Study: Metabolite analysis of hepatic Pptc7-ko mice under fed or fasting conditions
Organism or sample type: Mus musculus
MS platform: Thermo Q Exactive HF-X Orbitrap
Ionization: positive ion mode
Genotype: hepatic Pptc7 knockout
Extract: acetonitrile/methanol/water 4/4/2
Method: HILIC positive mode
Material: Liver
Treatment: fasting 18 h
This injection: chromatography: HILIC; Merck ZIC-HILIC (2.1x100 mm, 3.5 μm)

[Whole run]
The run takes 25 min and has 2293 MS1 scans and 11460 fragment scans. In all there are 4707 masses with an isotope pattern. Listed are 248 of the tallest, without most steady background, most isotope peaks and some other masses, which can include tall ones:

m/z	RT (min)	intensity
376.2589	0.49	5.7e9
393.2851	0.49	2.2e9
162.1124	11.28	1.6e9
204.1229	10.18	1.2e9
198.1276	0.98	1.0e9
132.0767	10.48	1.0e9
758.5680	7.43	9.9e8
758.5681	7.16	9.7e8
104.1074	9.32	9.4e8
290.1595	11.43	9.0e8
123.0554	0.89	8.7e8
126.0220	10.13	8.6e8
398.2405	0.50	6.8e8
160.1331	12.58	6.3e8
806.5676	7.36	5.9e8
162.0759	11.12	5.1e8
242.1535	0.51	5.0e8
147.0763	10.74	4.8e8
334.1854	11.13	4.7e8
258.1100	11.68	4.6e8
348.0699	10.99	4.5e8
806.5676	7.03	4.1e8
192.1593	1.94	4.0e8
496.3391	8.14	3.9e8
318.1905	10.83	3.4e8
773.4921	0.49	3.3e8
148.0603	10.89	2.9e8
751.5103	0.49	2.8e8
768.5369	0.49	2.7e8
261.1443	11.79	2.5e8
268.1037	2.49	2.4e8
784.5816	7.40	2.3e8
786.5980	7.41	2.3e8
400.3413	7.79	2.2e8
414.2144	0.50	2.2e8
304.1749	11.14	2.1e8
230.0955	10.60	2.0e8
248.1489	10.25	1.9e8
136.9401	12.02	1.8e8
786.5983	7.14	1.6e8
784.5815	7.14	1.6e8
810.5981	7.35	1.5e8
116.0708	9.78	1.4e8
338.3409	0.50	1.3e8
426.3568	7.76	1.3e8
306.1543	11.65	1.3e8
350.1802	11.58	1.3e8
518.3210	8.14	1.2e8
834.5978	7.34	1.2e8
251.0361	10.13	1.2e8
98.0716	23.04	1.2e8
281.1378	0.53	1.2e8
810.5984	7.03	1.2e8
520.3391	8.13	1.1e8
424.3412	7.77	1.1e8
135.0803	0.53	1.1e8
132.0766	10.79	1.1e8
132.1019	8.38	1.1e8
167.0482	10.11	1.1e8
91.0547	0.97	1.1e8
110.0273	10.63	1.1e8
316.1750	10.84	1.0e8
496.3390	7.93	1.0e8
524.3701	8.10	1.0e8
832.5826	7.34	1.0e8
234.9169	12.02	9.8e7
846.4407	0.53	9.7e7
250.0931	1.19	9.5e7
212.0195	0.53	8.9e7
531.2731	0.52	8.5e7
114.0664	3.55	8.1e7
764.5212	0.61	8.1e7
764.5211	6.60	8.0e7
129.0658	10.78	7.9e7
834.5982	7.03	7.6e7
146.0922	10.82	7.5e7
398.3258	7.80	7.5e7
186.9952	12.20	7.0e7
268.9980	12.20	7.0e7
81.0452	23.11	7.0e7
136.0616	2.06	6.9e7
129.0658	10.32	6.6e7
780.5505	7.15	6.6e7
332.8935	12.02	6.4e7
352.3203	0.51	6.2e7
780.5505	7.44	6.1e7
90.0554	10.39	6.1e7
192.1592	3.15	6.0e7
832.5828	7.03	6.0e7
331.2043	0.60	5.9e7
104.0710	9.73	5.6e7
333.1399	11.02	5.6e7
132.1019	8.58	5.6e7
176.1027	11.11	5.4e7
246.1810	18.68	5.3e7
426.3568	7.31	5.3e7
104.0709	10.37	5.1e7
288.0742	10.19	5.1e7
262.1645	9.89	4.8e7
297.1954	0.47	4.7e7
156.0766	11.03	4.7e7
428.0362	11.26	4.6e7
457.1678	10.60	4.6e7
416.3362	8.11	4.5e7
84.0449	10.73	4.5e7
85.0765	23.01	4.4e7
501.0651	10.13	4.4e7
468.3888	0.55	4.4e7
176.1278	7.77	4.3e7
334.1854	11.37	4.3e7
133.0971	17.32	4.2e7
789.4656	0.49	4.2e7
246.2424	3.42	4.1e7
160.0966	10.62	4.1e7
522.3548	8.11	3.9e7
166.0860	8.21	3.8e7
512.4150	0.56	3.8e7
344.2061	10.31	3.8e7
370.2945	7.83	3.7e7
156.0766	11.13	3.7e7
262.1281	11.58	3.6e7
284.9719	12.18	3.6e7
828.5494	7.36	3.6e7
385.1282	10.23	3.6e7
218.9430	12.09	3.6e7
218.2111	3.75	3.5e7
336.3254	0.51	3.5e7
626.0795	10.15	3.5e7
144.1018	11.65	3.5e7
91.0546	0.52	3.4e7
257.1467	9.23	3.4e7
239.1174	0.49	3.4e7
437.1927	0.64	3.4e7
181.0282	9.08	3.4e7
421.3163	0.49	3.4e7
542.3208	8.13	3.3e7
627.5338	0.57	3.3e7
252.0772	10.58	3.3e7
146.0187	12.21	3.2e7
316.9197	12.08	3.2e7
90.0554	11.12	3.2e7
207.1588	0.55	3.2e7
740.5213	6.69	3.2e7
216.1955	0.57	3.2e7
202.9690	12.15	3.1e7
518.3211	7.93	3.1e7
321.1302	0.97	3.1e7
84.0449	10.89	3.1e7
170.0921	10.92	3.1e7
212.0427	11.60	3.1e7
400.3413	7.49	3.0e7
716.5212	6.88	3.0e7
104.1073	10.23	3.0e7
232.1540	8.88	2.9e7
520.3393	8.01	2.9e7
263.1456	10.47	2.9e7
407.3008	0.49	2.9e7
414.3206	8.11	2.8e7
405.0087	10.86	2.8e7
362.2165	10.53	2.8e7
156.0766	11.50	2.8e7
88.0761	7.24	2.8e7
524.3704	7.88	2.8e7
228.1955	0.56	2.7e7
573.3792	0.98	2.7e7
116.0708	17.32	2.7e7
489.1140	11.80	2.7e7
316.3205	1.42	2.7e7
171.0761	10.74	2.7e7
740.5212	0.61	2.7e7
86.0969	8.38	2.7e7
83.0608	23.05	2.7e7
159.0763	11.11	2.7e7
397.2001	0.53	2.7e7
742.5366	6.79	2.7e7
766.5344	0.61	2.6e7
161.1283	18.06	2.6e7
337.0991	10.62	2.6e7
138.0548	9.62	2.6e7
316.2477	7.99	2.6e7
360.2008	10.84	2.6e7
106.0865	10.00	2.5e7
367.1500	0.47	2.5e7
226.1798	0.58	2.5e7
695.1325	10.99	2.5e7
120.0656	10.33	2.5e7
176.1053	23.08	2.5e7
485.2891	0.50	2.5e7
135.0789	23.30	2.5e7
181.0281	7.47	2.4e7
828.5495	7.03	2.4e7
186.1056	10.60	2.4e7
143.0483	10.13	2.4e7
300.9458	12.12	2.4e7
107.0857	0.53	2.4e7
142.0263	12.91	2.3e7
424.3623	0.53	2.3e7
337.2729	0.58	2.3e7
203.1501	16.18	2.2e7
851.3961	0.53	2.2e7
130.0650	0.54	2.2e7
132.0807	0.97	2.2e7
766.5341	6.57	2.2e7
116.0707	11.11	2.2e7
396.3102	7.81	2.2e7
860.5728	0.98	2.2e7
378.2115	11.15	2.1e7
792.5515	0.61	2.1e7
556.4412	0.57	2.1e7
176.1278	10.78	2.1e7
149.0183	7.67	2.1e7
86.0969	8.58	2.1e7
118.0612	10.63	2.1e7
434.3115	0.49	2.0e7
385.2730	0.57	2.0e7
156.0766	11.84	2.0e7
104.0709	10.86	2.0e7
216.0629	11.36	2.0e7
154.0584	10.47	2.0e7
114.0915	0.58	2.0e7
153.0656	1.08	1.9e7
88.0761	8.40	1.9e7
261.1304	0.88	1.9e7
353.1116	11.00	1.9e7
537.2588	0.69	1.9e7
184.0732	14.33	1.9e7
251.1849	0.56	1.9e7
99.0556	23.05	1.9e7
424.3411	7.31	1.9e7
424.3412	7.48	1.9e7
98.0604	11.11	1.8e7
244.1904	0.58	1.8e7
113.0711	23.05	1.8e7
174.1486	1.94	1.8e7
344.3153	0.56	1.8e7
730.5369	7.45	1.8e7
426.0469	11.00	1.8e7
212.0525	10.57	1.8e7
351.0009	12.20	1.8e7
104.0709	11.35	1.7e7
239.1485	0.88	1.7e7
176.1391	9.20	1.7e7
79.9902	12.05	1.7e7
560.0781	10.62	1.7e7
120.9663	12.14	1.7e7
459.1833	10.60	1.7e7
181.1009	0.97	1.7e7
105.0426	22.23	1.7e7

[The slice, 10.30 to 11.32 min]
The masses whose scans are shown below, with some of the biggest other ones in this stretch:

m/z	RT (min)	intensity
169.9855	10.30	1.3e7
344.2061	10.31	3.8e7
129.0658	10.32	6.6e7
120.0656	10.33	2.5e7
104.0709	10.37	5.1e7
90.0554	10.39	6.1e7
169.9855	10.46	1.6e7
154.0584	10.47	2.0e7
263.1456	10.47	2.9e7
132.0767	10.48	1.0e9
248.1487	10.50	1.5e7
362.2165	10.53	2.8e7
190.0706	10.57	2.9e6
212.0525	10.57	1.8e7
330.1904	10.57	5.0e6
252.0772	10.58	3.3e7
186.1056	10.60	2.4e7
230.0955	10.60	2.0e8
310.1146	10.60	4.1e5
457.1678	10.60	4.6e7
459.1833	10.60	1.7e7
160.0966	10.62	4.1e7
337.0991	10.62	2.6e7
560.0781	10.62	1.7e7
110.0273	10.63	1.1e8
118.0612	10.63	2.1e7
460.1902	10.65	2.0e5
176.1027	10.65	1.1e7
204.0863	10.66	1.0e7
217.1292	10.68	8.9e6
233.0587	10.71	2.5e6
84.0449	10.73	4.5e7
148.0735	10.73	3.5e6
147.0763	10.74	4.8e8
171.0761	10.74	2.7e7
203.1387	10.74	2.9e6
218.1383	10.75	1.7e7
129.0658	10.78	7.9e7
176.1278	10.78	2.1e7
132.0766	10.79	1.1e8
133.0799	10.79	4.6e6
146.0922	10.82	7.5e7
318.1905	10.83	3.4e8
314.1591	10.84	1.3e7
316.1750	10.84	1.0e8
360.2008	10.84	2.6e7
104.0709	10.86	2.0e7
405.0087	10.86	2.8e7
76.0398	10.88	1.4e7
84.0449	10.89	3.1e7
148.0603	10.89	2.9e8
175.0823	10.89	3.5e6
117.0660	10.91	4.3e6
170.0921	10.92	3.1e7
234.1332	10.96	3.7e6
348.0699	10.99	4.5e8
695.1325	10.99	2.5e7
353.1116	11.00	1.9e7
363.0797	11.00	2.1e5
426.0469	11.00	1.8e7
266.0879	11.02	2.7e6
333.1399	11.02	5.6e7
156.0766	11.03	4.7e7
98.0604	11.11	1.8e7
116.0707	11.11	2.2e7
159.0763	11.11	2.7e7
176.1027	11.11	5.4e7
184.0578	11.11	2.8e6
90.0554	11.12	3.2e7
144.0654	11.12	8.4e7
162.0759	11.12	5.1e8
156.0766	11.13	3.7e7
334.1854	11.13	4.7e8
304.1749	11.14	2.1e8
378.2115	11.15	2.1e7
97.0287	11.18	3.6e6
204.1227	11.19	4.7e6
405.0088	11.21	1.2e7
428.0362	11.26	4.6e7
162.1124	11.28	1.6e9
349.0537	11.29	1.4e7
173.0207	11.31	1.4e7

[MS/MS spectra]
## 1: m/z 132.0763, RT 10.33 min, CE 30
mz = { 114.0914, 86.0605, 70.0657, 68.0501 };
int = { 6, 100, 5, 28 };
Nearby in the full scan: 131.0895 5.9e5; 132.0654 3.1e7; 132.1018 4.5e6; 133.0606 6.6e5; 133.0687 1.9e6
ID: C4H10N3O2+; most likely C4H9N3O2 as [M+H]+. No structure assigned. The spectrum may be mixed.

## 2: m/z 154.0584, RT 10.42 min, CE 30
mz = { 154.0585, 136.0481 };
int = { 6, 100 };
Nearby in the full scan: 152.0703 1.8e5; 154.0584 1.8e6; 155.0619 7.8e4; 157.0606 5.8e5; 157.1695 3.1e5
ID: Appears at about the same time as scan 1, and the two masses fit one molecule, C4H9N3O2, as [M+H]+ there and [M+Na]+ here. Likely Creatine, CN(CC(=O)O)C(=N)N (C4H9N3O2, [M+Na]+). (p = 0.75). Likely class: Carboxylic acids and derivatives.
Peak assignments: m/z 136.0481 C4H7N3NaO+; m/z 154.0585 C4H9N3NaO2+ precursor
Possible structures for C4H9N3O2 [M+Na]+ (probability): Creatine, CN(CC(=O)O)C(=N)N 75%; 2-carbamimidamidopropanoic acid, CC(NC(=N)N)C(=O)O 6%; none of these 19%

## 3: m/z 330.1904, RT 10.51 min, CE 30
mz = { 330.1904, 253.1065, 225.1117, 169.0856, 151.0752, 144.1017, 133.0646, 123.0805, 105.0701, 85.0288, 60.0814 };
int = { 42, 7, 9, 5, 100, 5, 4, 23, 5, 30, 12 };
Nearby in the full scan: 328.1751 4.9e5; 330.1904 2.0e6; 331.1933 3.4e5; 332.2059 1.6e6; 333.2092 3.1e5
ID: Ion formula C16H28NO6+; adduct and structure open. (p = 1.00). Likely class: Fatty Acyls.
Peak assignments: m/z 60.0814 C3H10N+; m/z 85.0288 C4H5O2+; m/z 105.0701 C8H9+; m/z 123.0805 C8H11O+; m/z 133.0646 C9H9O+; m/z 144.1017 C7H14NO2+; m/z 151.0752 C9H11O2+; m/z 169.0856 C9H13O3+; m/z 225.1117 C12H17O4+; m/z 253.1065 C13H17O5+; m/z 330.1904 C16H28NO6+ precursor

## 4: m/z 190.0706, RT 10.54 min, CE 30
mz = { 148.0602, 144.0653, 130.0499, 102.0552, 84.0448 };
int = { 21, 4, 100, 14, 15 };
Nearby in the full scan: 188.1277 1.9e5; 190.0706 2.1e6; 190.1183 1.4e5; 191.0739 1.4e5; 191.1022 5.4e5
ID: N-acetyl-dl-glutamic acid, C7H11NO5, [M+H]+, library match (level 2). SMILES CC(O)=NC(CCC(=O)O)C(=O)O. Compound class: Organic acids and derivatives / Carboxylic acids and derivatives.
Peak assignments: m/z 84.0448 C4H6NO+; m/z 102.0552 C4H8NO2+; m/z 130.0499 C5H8NO3+; m/z 144.0653 C6H10NO3+; m/z 148.0602 C5H10NO4+

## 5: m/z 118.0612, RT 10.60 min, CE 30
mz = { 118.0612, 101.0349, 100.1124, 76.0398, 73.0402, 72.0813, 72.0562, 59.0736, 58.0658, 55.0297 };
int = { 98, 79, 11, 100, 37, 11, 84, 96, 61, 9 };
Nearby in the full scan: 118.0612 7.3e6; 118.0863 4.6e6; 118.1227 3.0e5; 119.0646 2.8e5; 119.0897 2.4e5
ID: C3H8N3O2+; most likely C3H7N3O2 as [M+H]+. No structure assigned. (p = 1.00). Likely class: Carboxylic acids and derivatives.
Peak assignments: m/z 55.0297 C2H3N2+; m/z 73.0402 C2H5N2O+; m/z 76.0398 C2H6NO2+; m/z 101.0349 C3H5N2O2+; m/z 118.0612 C3H8N3O2+ precursor

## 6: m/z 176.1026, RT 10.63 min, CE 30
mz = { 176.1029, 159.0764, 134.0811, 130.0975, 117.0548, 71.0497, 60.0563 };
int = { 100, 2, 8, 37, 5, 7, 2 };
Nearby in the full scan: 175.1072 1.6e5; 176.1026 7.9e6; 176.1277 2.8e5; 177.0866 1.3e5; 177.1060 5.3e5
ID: Tentatively 5-Guanidino-2-hydroxypentanoic acid, N=C(N)NCCCC(O)C(=O)O (C6H13N3O3, [M+H]+). (p = 0.61).
Peak assignments: m/z 71.0497 C4H7O+; m/z 117.0548 C5H9O3+; m/z 130.0975 C5H12N3O+; m/z 134.0811 C5H12NO3+; m/z 159.0764 C6H11N2O3+; m/z 176.1029 C6H14N3O3+ precursor
Possible structures for C6H13N3O3 [M+H]+ (probability): 5-Guanidino-2-hydroxypentanoic acid, N=C(N)NCCCC(O)C(=O)O 61%; none of these 39%

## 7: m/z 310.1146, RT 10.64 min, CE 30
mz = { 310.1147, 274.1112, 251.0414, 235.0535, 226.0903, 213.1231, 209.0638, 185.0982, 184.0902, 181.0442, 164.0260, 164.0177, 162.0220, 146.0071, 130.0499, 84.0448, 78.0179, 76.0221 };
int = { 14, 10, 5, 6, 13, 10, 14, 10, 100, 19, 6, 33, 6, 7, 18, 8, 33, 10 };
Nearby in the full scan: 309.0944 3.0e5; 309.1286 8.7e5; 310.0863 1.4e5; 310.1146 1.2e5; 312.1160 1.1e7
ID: By mass alone: 130.0499 C5H8NO3+, 84.0448 C4H6NO+. The spectrum may be mixed.

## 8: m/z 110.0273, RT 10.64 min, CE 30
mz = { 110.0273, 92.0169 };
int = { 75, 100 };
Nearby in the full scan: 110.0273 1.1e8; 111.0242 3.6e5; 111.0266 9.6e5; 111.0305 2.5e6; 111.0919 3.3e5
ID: [M+H]+ of C2H7NO2S; a weak lead is Hypotaurine, NCCS(=O)O or something close to it. (p = 0.62).
Peak assignments: m/z 92.0169 C2H6NOS+; m/z 110.0273 C2H8NO2S+ precursor
Possible structures for C2H7NO2S [M+H]+ (probability): Hypotaurine, NCCS(=O)O 44%; C=S(=O)(O)NC 5%; none of these 51%

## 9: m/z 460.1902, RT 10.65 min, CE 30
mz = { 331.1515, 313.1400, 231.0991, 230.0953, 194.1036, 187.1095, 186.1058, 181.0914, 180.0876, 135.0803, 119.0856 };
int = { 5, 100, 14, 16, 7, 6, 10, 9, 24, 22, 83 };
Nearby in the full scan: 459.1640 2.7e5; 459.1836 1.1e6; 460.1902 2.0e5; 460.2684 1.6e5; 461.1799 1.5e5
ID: By mass alone: 135.0803 C9H11O+, 119.0856 C9H11+.

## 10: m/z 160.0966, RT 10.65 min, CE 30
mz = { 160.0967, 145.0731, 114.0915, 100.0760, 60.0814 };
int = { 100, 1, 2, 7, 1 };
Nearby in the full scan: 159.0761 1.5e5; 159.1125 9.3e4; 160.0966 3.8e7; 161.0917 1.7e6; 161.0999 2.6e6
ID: C7H14NO3+; most likely C7H13NO3 as [M+H]+. No structure assigned. (p = 0.83).
Peak assignments: m/z 60.0814 C3H10N+; m/z 100.0760 C5H10NO+; m/z 114.0915 C6H12NO+; m/z 160.0967 C7H14NO3+ precursor

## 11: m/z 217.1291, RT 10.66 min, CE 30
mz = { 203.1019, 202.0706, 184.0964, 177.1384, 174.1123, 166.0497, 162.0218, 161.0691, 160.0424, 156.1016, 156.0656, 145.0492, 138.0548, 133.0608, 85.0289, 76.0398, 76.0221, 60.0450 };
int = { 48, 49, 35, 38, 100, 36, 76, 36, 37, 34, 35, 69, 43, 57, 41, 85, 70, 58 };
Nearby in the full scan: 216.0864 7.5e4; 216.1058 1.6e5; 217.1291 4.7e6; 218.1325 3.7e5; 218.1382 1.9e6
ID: Ion formula C8H17N4O3+; adduct and structure open. Another ion of the same compound would help confirm this.

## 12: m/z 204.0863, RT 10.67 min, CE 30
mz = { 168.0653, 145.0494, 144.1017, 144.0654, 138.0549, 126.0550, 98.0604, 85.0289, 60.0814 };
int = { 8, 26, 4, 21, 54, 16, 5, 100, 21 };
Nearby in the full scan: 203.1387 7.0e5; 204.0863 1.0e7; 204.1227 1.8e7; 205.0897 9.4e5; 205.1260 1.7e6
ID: Tentatively N-acetylglucosamine, CC(=O)NC1C(O)OC(CO)C(O)C1O (C8H15NO6, [M+H-H2O]+). (p = 0.56) Likely class: Organooxygen compounds. The spectrum may be mixed.
Peak assignments: m/z 60.0814 C3H10N+; m/z 85.0289 C4H5O2+; m/z 98.0604 C5H8NO+; m/z 126.0550 C6H8NO2+; m/z 138.0549 C7H8NO2+; m/z 144.0654 C6H10NO3+; m/z 145.0494 C6H9O4+; m/z 168.0653 C8H10NO3+
Possible structures (probability): N-acetylglucosamine, CC(=O)NC1C(O)OC(CO)C(O)C1O as [M+H-H2O]+ 56%; N-Acetyl-glucopyranosylamine, CC(=O)NC1OC(CO)C(O)C(O)C1O as [M+H-H2O]+ 9%; CC1=NC2C(O1)OC(CO)C(O)C2O as [M+H]+ 3%; none of these 32%

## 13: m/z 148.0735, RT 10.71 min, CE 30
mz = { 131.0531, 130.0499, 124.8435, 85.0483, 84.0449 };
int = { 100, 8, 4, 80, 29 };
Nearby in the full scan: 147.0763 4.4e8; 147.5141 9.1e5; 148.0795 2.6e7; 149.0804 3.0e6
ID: By mass alone: 84.0449 C4H6NO+. The spectrum may be mixed.

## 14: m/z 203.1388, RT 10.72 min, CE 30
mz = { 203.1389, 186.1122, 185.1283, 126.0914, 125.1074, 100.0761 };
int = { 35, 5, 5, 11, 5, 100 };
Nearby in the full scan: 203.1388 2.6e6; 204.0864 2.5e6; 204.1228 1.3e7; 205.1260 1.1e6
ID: Ion formula C9H19N2O3+; adduct and structure open. (p = 1.00). Likely class: Carboxylic acids and derivatives.
Peak assignments: m/z 100.0761 C5H10NO+; m/z 125.1074 C7H13N2+; m/z 126.0914 C7H12NO+; m/z 185.1283 C9H17N2O2+; m/z 186.1122 C9H16NO3+; m/z 203.1389 C9H19N2O3+ precursor

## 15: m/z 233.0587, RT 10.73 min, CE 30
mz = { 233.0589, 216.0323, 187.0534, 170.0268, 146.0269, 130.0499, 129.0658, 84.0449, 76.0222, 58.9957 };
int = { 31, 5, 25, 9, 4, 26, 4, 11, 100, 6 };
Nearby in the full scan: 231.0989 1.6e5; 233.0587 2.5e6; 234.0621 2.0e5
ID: Ion formula C8H13N2O4S+; adduct and structure open. (p = 1.00). Likely class: Carboxylic acids and derivatives.
Peak assignments: m/z 58.9957 C2H3S+; m/z 76.0222 C2H6NS+; m/z 84.0449 C4H6NO+; m/z 129.0658 C5H9N2O2+; m/z 130.0499 C5H8NO3+; m/z 146.0269 C5H8NO2S+; m/z 170.0268 C7H8NO2S+; m/z 187.0534 C7H11N2O2S+; m/z 216.0323 C8H10NO4S+; m/z 233.0589 C8H13N2O4S+ precursor

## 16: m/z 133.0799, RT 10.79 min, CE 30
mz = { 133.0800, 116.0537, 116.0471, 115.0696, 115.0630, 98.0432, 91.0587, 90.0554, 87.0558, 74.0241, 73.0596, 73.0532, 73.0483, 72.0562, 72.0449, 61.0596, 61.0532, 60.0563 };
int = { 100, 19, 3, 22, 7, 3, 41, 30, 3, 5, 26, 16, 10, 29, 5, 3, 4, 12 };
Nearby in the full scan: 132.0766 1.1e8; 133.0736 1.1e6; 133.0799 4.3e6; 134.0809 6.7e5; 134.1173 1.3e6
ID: Ion formula C4H10N3O2+; adduct and structure open. The selected precursor is its M+1 isotope peak.

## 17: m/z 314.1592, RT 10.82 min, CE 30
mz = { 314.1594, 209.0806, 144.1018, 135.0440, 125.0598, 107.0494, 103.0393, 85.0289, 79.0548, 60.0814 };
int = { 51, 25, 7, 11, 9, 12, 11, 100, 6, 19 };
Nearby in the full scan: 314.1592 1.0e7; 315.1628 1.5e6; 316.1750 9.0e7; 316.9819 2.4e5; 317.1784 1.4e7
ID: Ion formula C15H24NO6+; adduct and structure open. (p = 1.00). Likely class: Fatty Acyls.
Peak assignments: m/z 60.0814 C3H10N+; m/z 79.0548 C6H7+; m/z 85.0289 C4H5O2+; m/z 103.0393 C4H7O3+; m/z 107.0494 C7H7O+; m/z 125.0598 C7H9O2+; m/z 135.0440 C8H7O2+; m/z 144.1018 C7H14NO2+; m/z 209.0806 C11H13O4+; m/z 314.1594 C15H24NO6+ precursor

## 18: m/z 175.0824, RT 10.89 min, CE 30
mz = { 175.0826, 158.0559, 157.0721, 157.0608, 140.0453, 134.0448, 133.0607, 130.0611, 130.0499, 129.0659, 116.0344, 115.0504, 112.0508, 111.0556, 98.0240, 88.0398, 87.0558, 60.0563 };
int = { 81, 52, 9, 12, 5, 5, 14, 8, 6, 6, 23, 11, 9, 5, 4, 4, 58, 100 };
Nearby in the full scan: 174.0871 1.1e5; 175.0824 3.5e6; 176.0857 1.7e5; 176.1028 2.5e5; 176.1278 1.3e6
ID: C5H11N4O3+; most likely C5H10N4O3 as [M+H]+. No structure assigned. (p = 0.98). Likely class: Carboxylic acids and derivatives.
Peak assignments: m/z 87.0558 C3H7N2O+; m/z 88.0398 C3H6NO2+; m/z 98.0240 C4H4NO2+; m/z 112.0508 C4H6N3O+; m/z 115.0504 C4H7N2O2+; m/z 116.0344 C4H6NO3+; m/z 130.0611 C4H8N3O2+; m/z 133.0607 C4H9N2O3+; m/z 140.0453 C5H6N3O2+; m/z 157.0721 C5H9N4O2+; m/z 158.0559 C5H8N3O3+; m/z 175.0826 C5H11N4O3+ precursor
Possible structures for C5H10N4O3 [M+H]+ (probability): N=C(N)NC(CC(N)=O)C(=O)O (in silico) 14%; N=C(N)NC(=O)CC(N)C(=O)O (in silico) 8%; none of these 78%

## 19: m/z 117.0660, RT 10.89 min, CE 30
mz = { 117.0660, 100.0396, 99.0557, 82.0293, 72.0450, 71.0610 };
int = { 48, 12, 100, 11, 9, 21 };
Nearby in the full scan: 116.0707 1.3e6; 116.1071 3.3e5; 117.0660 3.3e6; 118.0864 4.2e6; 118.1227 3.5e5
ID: C4H9N2O2+; most likely C4H8N2O2 as [M+H]+. No structure assigned. (p = 0.89).
Peak assignments: m/z 71.0610 C3H7N2+; m/z 72.0450 C3H6NO+; m/z 82.0293 C4H4NO+; m/z 99.0557 C4H7N2O+; m/z 100.0396 C4H6NO2+; m/z 117.0660 C4H9N2O2+ precursor
Possible structures for C4H8N2O2 [M+H]+ (probability): 4-amino-4-iminobutanoic acid, N=C(N)CCC(=O)O (in silico) 18%; N=CC(N)CC(=O)O (in silico) 4%; none of these 78%

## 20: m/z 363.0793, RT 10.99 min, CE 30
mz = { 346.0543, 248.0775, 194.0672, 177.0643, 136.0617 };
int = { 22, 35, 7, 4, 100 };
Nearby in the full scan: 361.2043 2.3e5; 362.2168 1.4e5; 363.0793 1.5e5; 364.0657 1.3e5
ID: Mass differences fit NH3 to 346.0543. By mass alone: 136.0617 C5H6N5+.

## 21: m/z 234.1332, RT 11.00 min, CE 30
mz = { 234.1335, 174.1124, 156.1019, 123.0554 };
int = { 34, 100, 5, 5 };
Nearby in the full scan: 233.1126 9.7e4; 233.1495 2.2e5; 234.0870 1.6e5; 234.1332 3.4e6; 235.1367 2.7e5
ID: C10H20NO5+; most likely C10H19NO5 as [M+H]+. No structure assigned. (p = 0.94).
Peak assignments: m/z 156.1019 C8H14NO2+; m/z 174.1124 C8H16NO3+; m/z 234.1335 C10H20NO5+ precursor

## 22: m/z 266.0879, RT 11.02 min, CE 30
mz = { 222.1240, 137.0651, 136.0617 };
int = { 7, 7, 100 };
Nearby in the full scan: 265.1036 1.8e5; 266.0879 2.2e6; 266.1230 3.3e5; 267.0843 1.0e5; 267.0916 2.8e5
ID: C10H12N5O4+; most likely C10H11N5O4 as [M+H]+. No structure assigned. (p = 0.95). Likely class: Imidazopyrimidines.
Peak assignments: m/z 136.0617 C5H6N5+
Possible structures for C10H11N5O4 [M+H]+ (probability): Adenosine dialdehyde, Nc1ncnc2c1ncn2C(C=O)OC(C=O)CO 47%; 5'-dehydroadenosine, Nc1ncnc2c1ncn2C1OC(C=O)C(O)C1O 16%; 5-(6-aminopurin-9-yl)-3-hydroxyoxolane-2-carboxylic acid, Nc1ncnc2c1ncn2C1CC(O)C(C(=O)O)O1 3%; none of these 34%

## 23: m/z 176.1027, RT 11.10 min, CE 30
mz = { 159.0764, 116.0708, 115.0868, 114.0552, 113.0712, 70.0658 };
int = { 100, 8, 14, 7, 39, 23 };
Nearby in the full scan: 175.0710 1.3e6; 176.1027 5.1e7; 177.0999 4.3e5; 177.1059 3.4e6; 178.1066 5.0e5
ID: Neutral formula C6H13N3O3 ([M+H]+); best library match Citrulline, SMILES NC(=O)NCCCC(N)C(=O)O. A positional isomer or stereoisomer could give the same spectrum. (Organic acids and derivatives > Carboxylic acids and derivatives).
Peak assignments: m/z 70.0658 C4H8N+; m/z 113.0712 C5H9N2O+; m/z 114.0552 C5H8NO2+; m/z 115.0868 C5H11N2O+; m/z 116.0708 C5H10NO2+; m/z 159.0764 C6H11N2O3+

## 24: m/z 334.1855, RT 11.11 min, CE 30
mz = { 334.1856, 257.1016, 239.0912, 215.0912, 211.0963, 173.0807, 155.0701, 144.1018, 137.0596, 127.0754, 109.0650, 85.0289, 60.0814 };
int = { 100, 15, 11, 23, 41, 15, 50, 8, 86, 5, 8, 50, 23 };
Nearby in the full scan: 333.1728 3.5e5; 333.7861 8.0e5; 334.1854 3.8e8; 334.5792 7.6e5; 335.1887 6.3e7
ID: Ion formula C15H28NO7+; adduct and structure open. (p = 1.00). Likely class: Fatty Acyls.
Peak assignments: m/z 60.0814 C3H10N+; m/z 85.0289 C4H5O2+; m/z 109.0650 C7H9O+; m/z 127.0754 C7H11O2+; m/z 137.0596 C8H9O2+; m/z 144.1018 C7H14NO2+; m/z 155.0701 C8H11O3+; m/z 173.0807 C8H13O4+; m/z 215.0912 C10H15O5+; m/z 239.0912 C12H15O5+; m/z 257.1016 C12H17O6+; m/z 334.1856 C15H28NO7+ precursor

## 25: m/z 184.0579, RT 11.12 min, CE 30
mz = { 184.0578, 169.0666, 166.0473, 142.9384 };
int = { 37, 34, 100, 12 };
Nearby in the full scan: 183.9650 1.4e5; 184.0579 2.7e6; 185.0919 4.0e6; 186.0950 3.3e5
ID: C6H11NNaO4+; most likely C6H11NO4 as [M+Na]+. No structure assigned. (p = 0.94). Likely class: Carboxylic acids and derivatives.
Peak assignments: m/z 166.0473 C6H9NNaO3+; m/z 184.0578 C6H11NNaO4+ precursor
Possible structures for C6H11NO4 [M+Na]+ (probability): Aminoadipate, NC(CCCC(=O)O)C(=O)O 24%; CC(CC(N)C(=O)O)C(=O)O 11%; 2-Amino-3-methylpentanedioic acid, CC(CC(=O)O)C(N)C(=O)O 7%; none of these 58%

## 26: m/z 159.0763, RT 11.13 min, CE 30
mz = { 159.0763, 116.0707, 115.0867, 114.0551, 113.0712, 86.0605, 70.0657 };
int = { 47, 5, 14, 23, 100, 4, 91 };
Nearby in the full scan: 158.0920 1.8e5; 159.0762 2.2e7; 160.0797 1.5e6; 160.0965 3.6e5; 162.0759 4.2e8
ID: Appears at about the same time as scan 23, and together they fit one molecule, C6H13N3O3, as [M+H]+ there and [M+H-NH3]+ here. So this ion is probably C6H11N2O3+.
Peak assignments: m/z 70.0657 C4H8N+; m/z 86.0605 C4H8NO+; m/z 113.0712 C5H9N2O+; m/z 114.0551 C5H8NO2+; m/z 115.0867 C5H11N2O+; m/z 116.0707 C5H10NO2+; m/z 159.0763 C6H11N2O3+ precursor

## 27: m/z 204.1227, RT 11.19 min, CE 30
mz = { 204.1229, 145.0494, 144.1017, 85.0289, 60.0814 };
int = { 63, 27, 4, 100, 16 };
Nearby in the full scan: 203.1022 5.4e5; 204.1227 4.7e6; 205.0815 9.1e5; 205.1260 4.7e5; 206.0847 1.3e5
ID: Ion formula C9H18NO4+; adduct and structure open. (p = 1.00). Likely class: Carboxylic acids and derivatives.
Peak assignments: m/z 60.0814 C3H10N+; m/z 85.0289 C4H5O2+; m/z 144.1017 C7H14NO2+; m/z 145.0494 C6H9O4+; m/z 204.1229 C9H18NO4+ precursor

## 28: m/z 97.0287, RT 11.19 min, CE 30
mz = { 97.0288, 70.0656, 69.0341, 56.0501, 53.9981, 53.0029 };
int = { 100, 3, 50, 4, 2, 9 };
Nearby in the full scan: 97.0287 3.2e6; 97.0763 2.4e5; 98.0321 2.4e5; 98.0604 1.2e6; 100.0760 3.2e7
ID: Ion formula C5H5O2+; adduct and structure open. (p = 0.98).
Peak assignments: m/z 53.0029 C3HO+; m/z 69.0341 C4H5O+; m/z 97.0288 C5H5O2+ precursor
Possible structures for C5H6O3 [M+H-H2O]+ (probability): 2-hydroxyethyl prop-2-ynoate, C#CC(=O)OCCO 46%; 2,3-dihydro-1,4-dioxepin-5-one, O=C1C=COCCO1 8%; ethenyl (E)-3-hydroxyprop-2-enoate, C=COC(=O)C=CO 6%; 3-methylidene-1,4-dioxan-2-one, C=C1OCCOC1=O 5%; methoxymethyl prop-2-ynoate, C#CC(=O)OCOC 3%; none of these 32%

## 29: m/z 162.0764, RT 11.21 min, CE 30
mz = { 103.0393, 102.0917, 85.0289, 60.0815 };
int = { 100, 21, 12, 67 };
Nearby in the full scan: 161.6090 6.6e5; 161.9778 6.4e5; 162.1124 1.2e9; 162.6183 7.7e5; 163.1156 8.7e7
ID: Comes out with scan 25, and the two masses fit one molecule, C6H11NO4, as [M+Na]+ there and [M+H]+ here. The ion is then C6H12NO4+.
Peak assignments: m/z 60.0815 C3H10N+; m/z 85.0289 C4H5O2+; m/z 103.0393 C4H7O3+
Possible structures for C6H11NO4 [M+H]+ (probability): 3-aminoadipic acid, NC(CCC(=O)O)CC(=O)O 5%; Aminoadipate, NC(CCCC(=O)O)C(=O)O 4%; 6-amino-4-hydroxy-6-oxohexanoic acid, NC(=O)CC(O)CCC(=O)O 4%; none of these 87%

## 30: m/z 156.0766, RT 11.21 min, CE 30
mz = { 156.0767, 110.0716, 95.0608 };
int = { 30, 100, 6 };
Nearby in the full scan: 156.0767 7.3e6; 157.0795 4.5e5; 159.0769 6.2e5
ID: [M+H]+ of C6H9N3O2: histidine, NC(Cc1c[nH]cn1)C(=O)O. (p = 0.91). Likely class: Carboxylic acids and derivatives.
Peak assignments: m/z 95.0608 C5H7N2+; m/z 110.0716 C5H8N3+ histidine immonium; m/z 156.0767 C6H10N3O2+ precursor
Possible structures for C6H9N3O2 [M+H]+ (probability): histidine, NC(Cc1c[nH]cn1)C(=O)O 91%; none of these 9%

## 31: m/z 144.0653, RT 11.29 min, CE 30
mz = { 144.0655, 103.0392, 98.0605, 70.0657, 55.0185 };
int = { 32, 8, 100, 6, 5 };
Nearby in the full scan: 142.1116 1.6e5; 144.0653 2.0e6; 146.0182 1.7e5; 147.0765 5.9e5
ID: Ion formula C6H10NO3+; adduct and structure open. (p = 1.00). Likely class: Carboxylic acids and derivatives.
Peak assignments: m/z 55.0185 C3H3O+; m/z 70.0657 C4H8N+; m/z 98.0605 C5H8NO+; m/z 103.0392 C4H7O3+; m/z 144.0655 C6H10NO3+ precursor

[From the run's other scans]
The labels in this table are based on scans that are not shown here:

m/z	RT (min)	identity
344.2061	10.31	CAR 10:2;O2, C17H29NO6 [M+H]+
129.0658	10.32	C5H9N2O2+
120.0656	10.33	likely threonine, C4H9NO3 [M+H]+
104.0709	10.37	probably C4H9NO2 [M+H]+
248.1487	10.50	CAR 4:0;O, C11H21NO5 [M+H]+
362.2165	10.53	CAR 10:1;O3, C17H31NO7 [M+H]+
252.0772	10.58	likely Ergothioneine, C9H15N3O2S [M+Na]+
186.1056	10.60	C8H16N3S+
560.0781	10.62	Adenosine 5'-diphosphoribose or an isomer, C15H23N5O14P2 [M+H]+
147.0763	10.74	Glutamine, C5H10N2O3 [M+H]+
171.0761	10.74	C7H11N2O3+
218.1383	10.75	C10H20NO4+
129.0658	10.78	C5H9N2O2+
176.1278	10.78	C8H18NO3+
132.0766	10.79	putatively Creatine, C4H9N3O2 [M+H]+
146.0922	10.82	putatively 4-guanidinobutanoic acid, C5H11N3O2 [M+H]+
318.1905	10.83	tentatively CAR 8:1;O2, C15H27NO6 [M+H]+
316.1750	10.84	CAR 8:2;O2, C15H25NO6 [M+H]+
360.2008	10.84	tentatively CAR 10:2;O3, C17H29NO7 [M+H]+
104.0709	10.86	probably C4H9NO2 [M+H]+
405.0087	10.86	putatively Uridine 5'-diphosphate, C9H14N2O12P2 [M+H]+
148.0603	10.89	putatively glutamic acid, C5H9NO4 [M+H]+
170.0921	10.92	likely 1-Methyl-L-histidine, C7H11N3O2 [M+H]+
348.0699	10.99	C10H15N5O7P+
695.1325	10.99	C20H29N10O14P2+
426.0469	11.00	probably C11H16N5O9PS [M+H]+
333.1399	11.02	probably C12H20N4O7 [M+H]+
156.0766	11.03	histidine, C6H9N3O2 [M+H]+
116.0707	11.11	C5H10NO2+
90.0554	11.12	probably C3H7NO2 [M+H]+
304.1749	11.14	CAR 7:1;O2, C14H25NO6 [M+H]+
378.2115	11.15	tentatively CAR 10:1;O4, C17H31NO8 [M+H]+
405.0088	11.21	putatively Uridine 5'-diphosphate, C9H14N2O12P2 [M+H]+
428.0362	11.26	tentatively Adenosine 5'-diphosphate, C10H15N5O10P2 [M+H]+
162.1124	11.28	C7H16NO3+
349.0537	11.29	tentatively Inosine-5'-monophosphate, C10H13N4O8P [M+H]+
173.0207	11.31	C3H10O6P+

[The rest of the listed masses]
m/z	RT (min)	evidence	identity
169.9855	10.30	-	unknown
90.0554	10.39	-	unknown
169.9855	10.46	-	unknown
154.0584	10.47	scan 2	likely Creatine, C4H9N3O2 [M+Na]+
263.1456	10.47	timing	probably [2M+H]+ of the molecule that gives 154.0584 (likely Creatine)
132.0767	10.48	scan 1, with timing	probably [M+H]+ of the molecule that gives 154.0584 (likely Creatine)
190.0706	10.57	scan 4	putatively N-acetyl-dl-glutamic acid, C7H11NO5 [M+H]+
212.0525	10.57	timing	probably [M+Na]+ of the molecule that gives 190.0706 (putatively N-acetyl-dl-glutamic acid)
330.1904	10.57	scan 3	C16H28NO6+
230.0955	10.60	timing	probably [M+H]+ of the molecule that gives 252.0772 (likely Ergothioneine)
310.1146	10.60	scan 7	unknown
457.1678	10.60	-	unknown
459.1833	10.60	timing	probably [2M+H]+ of the molecule that gives 252.0772 (likely Ergothioneine)
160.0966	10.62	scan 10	probably C7H13NO3 [M+H]+
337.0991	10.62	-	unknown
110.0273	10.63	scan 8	tentatively Hypotaurine or an isomer, C2H7NO2S [M+H]+
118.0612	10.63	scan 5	probably C3H7N3O2 [M+H]+
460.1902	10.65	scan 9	unknown
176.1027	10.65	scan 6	tentatively 5-Guanidino-2-hydroxypentanoic acid, C6H13N3O3 [M+H]+
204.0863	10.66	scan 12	tentatively N-acetylglucosamine, C8H15NO6 [M+H-H2O]+ (the spectrum may be mixed)
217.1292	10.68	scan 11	probably C8H17N4O3+
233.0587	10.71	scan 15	C8H13N2O4S+
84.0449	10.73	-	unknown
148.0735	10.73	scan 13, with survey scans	probably an isotope peak of 147.0763
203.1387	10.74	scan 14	C9H19N2O3+
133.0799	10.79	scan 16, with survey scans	probably an isotope peak of 132.0766
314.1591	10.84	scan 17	C15H24NO6+
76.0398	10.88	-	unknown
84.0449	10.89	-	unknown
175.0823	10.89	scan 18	probably C5H10N4O3 [M+H]+
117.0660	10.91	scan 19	probably C4H8N2O2 [M+H]+
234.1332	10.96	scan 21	probably C10H19NO5 [M+H]+
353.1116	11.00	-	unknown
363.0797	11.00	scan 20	unknown
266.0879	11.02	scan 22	probably C10H11N5O4 [M+H]+
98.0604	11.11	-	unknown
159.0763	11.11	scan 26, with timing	probably [M+H-NH3]+ of the molecule that gives 176.1027 (putatively Citrulline)
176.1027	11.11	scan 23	putatively Citrulline, C6H13N3O3 [M+H]+
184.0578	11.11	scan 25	probably C6H11NO4 [M+Na]+
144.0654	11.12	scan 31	C6H10NO3+
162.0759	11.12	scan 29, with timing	probably [M+H]+ of the molecule that gives 184.0578 (C6H11NO4)
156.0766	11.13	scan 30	histidine, C6H9N3O2 [M+H]+
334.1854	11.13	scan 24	C15H28NO7+
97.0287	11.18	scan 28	C5H5O2+
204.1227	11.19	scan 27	C9H18NO4+

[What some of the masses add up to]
- At 10.47 min, 3 masses probably come from one molecule, likely Creatine (C4H9N3O2): 154.0584 [M+Na]+, 132.0767 [M+H]+ and 263.1456 [2M+H]+.
- At 10.57 min, 2 masses probably come from one molecule, putatively N-acetyl-dl-glutamic acid (C7H11NO5): 190.0706 [M+H]+ and 212.0525 [M+Na]+.
- At 10.58 min, 3 masses probably come from one molecule, likely Ergothioneine (C9H15N3O2S): 252.0772 [M+Na]+, 230.0955 [M+H]+ and 459.1833 [2M+H]+.
- At 11.11 min, 2 masses probably come from one molecule, putatively Citrulline (C6H13N3O3): 176.1027 [M+H]+ and 159.0763 [M+H-NH3]+.
- At 11.11 min, 2 masses probably come from one molecule, C6H11NO4: 184.0578 [M+Na]+ and 162.0759 [M+H]+.